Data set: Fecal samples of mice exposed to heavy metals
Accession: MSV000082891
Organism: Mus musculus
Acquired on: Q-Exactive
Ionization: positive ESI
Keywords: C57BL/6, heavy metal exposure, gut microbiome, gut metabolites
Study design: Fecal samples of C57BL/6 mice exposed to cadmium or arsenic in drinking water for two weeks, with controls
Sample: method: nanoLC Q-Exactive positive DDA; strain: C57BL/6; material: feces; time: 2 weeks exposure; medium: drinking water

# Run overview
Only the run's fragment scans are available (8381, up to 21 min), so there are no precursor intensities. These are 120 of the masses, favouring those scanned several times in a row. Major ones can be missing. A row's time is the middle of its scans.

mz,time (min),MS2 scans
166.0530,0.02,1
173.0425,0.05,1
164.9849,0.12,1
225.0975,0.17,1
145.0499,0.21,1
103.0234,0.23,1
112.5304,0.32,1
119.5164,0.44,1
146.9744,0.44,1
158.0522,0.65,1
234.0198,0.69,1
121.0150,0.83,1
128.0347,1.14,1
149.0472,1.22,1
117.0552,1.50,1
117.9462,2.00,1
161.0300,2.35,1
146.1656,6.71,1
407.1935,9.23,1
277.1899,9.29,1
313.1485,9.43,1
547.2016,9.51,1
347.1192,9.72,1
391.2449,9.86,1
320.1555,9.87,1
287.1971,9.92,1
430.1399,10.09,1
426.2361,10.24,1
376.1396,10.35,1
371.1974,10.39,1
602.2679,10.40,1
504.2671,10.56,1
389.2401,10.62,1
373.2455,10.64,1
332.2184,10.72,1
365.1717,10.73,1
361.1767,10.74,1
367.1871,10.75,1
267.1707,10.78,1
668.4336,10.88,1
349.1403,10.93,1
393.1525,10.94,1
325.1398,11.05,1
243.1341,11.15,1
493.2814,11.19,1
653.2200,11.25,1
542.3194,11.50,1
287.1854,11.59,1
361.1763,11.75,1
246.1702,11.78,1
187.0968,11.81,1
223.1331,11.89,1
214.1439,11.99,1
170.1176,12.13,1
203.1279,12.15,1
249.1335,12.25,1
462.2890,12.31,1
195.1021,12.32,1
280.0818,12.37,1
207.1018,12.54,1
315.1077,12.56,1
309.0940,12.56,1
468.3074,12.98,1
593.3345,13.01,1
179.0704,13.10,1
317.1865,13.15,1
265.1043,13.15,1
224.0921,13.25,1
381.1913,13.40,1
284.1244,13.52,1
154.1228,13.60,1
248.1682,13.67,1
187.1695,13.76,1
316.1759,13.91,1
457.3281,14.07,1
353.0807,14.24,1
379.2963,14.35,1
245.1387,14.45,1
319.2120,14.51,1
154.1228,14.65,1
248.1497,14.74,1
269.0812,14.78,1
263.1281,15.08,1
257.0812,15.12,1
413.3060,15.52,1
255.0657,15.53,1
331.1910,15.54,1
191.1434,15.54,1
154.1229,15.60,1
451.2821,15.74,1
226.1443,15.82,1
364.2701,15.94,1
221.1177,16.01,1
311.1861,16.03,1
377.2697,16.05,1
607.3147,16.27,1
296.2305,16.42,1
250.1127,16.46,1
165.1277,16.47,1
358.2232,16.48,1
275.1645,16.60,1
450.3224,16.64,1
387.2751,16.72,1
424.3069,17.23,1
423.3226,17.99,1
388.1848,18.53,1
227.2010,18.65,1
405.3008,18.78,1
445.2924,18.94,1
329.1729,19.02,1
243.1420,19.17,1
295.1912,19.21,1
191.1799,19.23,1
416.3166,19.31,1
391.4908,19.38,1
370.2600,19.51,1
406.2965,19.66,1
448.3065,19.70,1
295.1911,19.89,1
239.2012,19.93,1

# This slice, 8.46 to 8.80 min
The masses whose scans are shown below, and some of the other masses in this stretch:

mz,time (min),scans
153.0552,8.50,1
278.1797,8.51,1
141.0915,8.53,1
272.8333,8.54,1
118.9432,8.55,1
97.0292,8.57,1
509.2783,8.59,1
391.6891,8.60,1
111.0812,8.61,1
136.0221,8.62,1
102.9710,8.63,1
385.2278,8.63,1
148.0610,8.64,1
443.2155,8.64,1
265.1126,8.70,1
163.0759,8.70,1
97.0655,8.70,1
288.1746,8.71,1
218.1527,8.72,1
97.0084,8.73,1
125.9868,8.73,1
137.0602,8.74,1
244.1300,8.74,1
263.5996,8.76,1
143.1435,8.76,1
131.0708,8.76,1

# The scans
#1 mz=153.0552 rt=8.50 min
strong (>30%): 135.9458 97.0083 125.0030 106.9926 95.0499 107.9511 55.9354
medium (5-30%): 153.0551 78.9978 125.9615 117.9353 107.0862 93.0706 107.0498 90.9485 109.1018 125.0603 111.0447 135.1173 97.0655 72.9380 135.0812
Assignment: Composition C8H9O3+; not identified further. Another ion of the same compound would help confirm this. Much of the strong signal is not assigned to this ion.

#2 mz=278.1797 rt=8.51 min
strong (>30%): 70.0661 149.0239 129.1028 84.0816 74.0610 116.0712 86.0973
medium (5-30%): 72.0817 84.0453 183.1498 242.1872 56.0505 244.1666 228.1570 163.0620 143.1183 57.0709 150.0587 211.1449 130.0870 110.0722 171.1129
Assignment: Small ions: 130.0870 C6H12NO2+, 116.0712 C5H10NO2+, 86.0973 C5H12N+, 84.0816 C5H10N+, 74.0610 C3H8NO+, 72.0817 C4H10N+, 70.0661 C4H8N+.

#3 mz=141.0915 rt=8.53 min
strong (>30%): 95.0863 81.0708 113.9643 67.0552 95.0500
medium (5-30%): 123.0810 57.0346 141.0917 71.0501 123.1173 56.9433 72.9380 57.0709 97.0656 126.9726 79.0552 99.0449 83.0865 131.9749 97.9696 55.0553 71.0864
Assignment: C8H13O2+; most likely C8H12O2 as [M+H]+. No structure assigned. (p = 0.86).
Peak formulas, by exact mass:
141.0917: precursor
123.0810: C8H11O+ (H2O lost)
99.0449: C5H7O2+ (C3H6 lost)
97.0656: C6H9O+ (C2H4O lost)
95.0863: C7H11+ (CH2O2 lost)
95.0500: C6H7O+ (C2H6O lost)
83.0865: C6H11+ (C2H2O2 lost)
81.0708: C6H9+ (C2H4O2 lost)
79.0552: C6H7+ (C2H6O2 lost)
71.0864: C5H11+ (C3H2O2 lost)
71.0501: C4H7O+ (C4H6O lost)
67.0552: C5H7+ (C3H6O2 lost)
57.0709: C4H9+ (C4H4O2 lost)
57.0346: C3H5O+ (C5H8O lost)
55.0553: C4H7+ (C4H6O2 lost)

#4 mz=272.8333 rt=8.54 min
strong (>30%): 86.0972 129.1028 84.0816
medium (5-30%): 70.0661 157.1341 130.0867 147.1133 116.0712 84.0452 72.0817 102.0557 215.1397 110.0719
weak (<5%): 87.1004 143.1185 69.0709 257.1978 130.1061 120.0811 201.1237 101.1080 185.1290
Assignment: Small ions: 72.0817 C4H10N+, 70.0661 C4H8N+.

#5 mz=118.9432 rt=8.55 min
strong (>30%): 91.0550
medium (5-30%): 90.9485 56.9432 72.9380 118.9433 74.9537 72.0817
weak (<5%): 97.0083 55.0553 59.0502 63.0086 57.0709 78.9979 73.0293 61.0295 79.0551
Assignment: Probably not a sample metabolite as such: iron adduct ion, FeCH3O3+. (p = 0.97)

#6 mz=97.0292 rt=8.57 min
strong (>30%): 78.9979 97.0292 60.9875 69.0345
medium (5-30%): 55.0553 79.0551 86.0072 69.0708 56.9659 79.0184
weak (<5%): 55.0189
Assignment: Losses from the precursor: CO to 69.0345. Small ions: 79.0184 C5H3O+, 69.0345 C4H5O+.

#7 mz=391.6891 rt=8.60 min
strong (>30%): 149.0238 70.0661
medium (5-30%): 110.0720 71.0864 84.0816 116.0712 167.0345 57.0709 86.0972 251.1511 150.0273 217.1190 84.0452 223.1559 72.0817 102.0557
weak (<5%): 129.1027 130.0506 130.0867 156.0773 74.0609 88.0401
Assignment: Small ions: 116.0712 C5H10NO2+, 110.0720 C5H8N3+, 102.0557 C4H8NO2+, 86.0972 C5H12N+, 84.0816 C5H10N+, 84.0452 C4H6NO+, 72.0817 C4H10N+, 71.0864 C5H11+, 70.0661 C4H8N+.

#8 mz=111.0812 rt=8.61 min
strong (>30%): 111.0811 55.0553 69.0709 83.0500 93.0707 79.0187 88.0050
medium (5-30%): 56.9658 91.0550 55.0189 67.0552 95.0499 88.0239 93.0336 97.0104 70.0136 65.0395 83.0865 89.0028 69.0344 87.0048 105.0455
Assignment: Composition C7H11O+; not identified further. (p = 0.99).
Peak formulas, by exact mass:
111.0811: precursor
95.0499: C6H7O+ (CH4 lost)
93.0707: C7H9+ (H2O lost)
83.0865: C6H11+ (CO lost)
83.0500: C5H7O+ (C2H4 lost)
69.0709: C5H9+ (C2H2O lost)
69.0344: C4H5O+ (C3H6 lost)
67.0552: C5H7+ (C2H4O lost)
65.0395: C5H5+ (C2H6O lost)
55.0553: C4H7+ (C3H4O lost)
55.0189: C3H3O+ (C4H8 lost)

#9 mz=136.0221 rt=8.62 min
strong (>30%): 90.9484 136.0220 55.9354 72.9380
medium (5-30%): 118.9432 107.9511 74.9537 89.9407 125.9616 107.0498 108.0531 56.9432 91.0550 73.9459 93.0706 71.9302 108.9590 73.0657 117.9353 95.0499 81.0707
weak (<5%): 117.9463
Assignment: Likely inorganic or metal-containing ion. (p = 0.80)

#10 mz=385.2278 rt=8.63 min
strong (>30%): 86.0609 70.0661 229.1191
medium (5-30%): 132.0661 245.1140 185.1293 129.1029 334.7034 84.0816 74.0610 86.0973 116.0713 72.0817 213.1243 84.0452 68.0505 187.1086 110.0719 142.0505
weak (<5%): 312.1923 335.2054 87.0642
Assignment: Small ions: 142.0505 C6H8NO3+, 132.0661 C5H10NO3+, 129.1029 C6H13N2O+, 116.0713 C5H10NO2+, 110.0719 C5H8N3+, 86.0973 C5H12N+, 86.0609 C4H8NO+, 84.0816 C5H10N+, 84.0452 C4H6NO+, 74.0610 C3H8NO+, 72.0817 C4H10N+, 70.0661 C4H8N+, 68.0505 C4H6N+.

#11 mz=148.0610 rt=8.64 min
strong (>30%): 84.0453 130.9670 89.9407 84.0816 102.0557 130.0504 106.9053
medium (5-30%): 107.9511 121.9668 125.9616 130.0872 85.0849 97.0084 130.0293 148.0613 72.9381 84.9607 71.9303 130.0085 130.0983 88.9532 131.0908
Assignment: [M+H]+ of C5H9NO4: glutamic acid, NC(CCC(=O)O)C(=O)O. Much of the strong signal is not assigned to this ion.

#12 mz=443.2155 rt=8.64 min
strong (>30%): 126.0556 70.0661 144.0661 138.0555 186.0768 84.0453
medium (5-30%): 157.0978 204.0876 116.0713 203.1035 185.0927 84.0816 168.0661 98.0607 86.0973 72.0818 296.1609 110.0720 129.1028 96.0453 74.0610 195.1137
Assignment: Small ions: 157.0978 C7H13N2O2+, 144.0661 C6H10NO3+, 138.0555 C7H8NO2+, 129.1028 C6H13N2O+, 126.0556 C6H8NO2+, 116.0713 C5H10NO2+, 110.0720 C5H8N3+, 98.0607 C5H8NO+, 96.0453 C5H6NO+, 86.0973 C5H12N+, 84.0816 C5H10N+, 84.0453 C4H6NO+, 74.0610 C3H8NO+, 72.0818 C4H10N+, 70.0661 C4H8N+.

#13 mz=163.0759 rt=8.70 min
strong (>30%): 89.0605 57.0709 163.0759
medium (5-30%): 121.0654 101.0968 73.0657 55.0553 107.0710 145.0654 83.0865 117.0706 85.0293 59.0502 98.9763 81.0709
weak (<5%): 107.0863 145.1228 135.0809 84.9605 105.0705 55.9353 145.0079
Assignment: Composition C10H11O2+; not identified further.

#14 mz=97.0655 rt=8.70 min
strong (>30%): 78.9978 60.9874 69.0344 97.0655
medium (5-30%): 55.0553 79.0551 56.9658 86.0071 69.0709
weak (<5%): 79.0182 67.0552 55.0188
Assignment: Best ion formula, uncertain: C6H9O+. The call may need more than this one scan.

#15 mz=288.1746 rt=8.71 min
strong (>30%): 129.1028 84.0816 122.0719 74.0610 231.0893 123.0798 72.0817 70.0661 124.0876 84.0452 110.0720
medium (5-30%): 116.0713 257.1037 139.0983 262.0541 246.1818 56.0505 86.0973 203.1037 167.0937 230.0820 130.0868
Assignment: Tentative formulas, best first: C13H26N3O2S+, score 0.31. Small ions: 130.0868 C6H12NO2+, 129.1028 C6H13N2O+, 124.0876 C6H10N3+, 116.0713 C5H10NO2+, 110.0720 C5H8N3+, 86.0973 C5H12N+, 84.0816 C5H10N+, 84.0452 C4H6NO+, 74.0610 C3H8NO+, 72.0817 C4H10N+, 70.0661 C4H8N+.

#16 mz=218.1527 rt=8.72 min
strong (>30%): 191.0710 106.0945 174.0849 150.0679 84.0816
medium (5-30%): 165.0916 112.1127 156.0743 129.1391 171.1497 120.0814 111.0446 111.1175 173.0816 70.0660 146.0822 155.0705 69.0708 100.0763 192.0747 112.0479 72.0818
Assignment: Small ions: 146.0822 C6H12NO3+, 120.0814 C8H10N+, 112.1127 C7H14N+, 111.1175 C8H15+, 100.0763 C5H10NO+, 84.0816 C5H10N+, 72.0818 C4H10N+, 70.0660 C4H8N+, 69.0708 C5H9+.

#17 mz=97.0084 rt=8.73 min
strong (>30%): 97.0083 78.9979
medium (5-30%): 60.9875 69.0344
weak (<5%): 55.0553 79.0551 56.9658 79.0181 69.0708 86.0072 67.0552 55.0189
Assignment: Losses from the precursor: H2O to 78.9979, 2 H2O to 60.9875.

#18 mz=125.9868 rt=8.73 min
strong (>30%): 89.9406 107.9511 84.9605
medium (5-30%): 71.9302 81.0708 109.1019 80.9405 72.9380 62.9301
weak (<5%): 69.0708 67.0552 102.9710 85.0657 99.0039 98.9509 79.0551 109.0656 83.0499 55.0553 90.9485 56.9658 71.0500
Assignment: Likely inorganic or metal-containing ion. (p = 0.80)

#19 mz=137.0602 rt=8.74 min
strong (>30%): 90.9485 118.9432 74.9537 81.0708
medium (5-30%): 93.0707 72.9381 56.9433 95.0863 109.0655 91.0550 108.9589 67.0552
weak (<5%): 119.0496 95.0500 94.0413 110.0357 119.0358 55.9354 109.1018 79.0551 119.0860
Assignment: Likely inorganic or metal-containing ion. (p = 0.80)

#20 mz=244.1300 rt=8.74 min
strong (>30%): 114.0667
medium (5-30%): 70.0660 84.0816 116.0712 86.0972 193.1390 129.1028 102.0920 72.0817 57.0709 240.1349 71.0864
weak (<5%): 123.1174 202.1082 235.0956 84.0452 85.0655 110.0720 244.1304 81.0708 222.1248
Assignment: Best ion formula, uncertain: C10H18N3O4+. The call may need more than this one scan. (p = 0.71).
Peak formulas, by exact mass:
244.1304: precursor
202.1082: C9H16NO4+ (CH2N2 lost)
129.1028: C6H13N2O+ (C4H5NO3 lost)
123.1174: C9H15+ (CH3N3O4 lost)
114.0667: C4H8N3O+ (C6H10O3 lost)
102.0920: C5H12NO+ (C5H6N2O3 lost)
86.0972: C5H12N+ (C5H6N2O4 lost)
84.0816: C5H10N+ (C5H8N2O4 lost)
72.0817: C4H10N+ (C6H8N2O4 lost)
71.0864: C5H11+ (C5H7N3O4 lost)
70.0660: C4H8N+ (C6H10N2O4 lost)
57.0709: C4H9+ (C6H9N3O4 lost)
Ranked candidates for C10H17N3O4 [M+H]+:
Pro-Gly-Ala, CC(NC(=O)CNC(=O)C1CCCN1)C(=O)O 0.29
something else 0.71

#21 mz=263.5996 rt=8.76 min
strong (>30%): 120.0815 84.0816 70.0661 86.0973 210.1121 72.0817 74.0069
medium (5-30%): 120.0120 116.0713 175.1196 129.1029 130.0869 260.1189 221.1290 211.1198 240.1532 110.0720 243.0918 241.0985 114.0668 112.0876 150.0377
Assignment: Not annotated.

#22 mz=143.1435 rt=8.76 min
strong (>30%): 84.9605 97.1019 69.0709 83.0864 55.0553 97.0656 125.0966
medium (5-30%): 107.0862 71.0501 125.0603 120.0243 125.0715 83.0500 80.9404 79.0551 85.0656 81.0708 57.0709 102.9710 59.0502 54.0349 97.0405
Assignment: C9H19O+; most likely C9H18O as [M+H]+. No structure assigned. (p = 0.98).
Peak formulas, by exact mass:
97.1019: C7H13+ (C2H6O lost)
85.0656: C5H9O+ (C4H10 lost)
83.0864: C6H11+ (C3H8O lost)
81.0708: C6H9+
71.0501: C4H7O+ (C5H12 lost)
69.0709: C5H9+ (C4H10O lost)
59.0502: C3H7O+ (C6H12 lost)
57.0709: C4H9+ (C5H10O lost)
55.0553: C4H7+ (C5H12O lost)

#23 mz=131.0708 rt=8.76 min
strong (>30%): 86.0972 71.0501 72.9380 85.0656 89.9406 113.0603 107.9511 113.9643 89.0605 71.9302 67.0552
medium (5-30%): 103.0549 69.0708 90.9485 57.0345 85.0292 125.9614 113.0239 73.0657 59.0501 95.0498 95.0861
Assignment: Losses from the precursor: H2O to 113.0603, C2H2O to 89.0605, CH2O2 to 85.0656, C2H4O2 to 71.0501. Small ions: 113.0603 C6H9O2+, 89.0605 C4H9O2+, 85.0656 C5H9O+, 85.0292 C4H5O2+, 73.0657 C4H9O+, 71.0501 C4H7O+, 69.0708 C5H9+, 67.0552 C5H7+.

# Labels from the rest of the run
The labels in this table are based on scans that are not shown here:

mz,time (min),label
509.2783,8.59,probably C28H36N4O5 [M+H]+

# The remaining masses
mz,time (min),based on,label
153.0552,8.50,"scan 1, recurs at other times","probably C8H9O3+ (the spectrum may be mixed) (perhaps background, or a peak's tail)"
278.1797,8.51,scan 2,unassigned
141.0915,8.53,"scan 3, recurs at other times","probably C8H12O2 [M+H]+ (perhaps background, or a peak's tail)"
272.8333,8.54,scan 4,unassigned
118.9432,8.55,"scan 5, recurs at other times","probably an iron adduct ion (perhaps background, or a peak's tail)"
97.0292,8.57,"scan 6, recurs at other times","unassigned (perhaps background, or a peak's tail)"
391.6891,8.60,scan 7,unassigned
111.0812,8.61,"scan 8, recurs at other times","C7H11O+ (perhaps background, or a peak's tail)"
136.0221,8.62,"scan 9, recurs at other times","probably an inorganic or metal-containing ion (perhaps background, or a peak's tail)"
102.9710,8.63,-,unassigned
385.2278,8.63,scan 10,unassigned
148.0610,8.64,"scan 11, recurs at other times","likely glutamic acid, C5H9NO4 [M+H]+ (the spectrum may be mixed) (perhaps background, or a peak's tail)"
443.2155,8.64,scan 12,unassigned
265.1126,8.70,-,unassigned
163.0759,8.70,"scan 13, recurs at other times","probably C10H11O2+ (perhaps background, or a peak's tail)"
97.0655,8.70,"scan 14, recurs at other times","tentatively C6H9O+ (perhaps background, or a peak's tail)"
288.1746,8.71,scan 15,unassigned
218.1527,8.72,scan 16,unassigned
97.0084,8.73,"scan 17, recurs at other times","unassigned (perhaps background, or a peak's tail)"
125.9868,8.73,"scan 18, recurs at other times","probably an inorganic or metal-containing ion (perhaps background, or a peak's tail)"
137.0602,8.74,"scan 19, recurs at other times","probably an inorganic or metal-containing ion (perhaps background, or a peak's tail)"
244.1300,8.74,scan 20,tentatively C10H18N3O4+
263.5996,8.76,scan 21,unassigned
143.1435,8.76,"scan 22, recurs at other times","probably C9H18O [M+H]+ (perhaps background, or a peak's tail)"
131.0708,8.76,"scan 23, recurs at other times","unassigned (perhaps background, or a peak's tail)"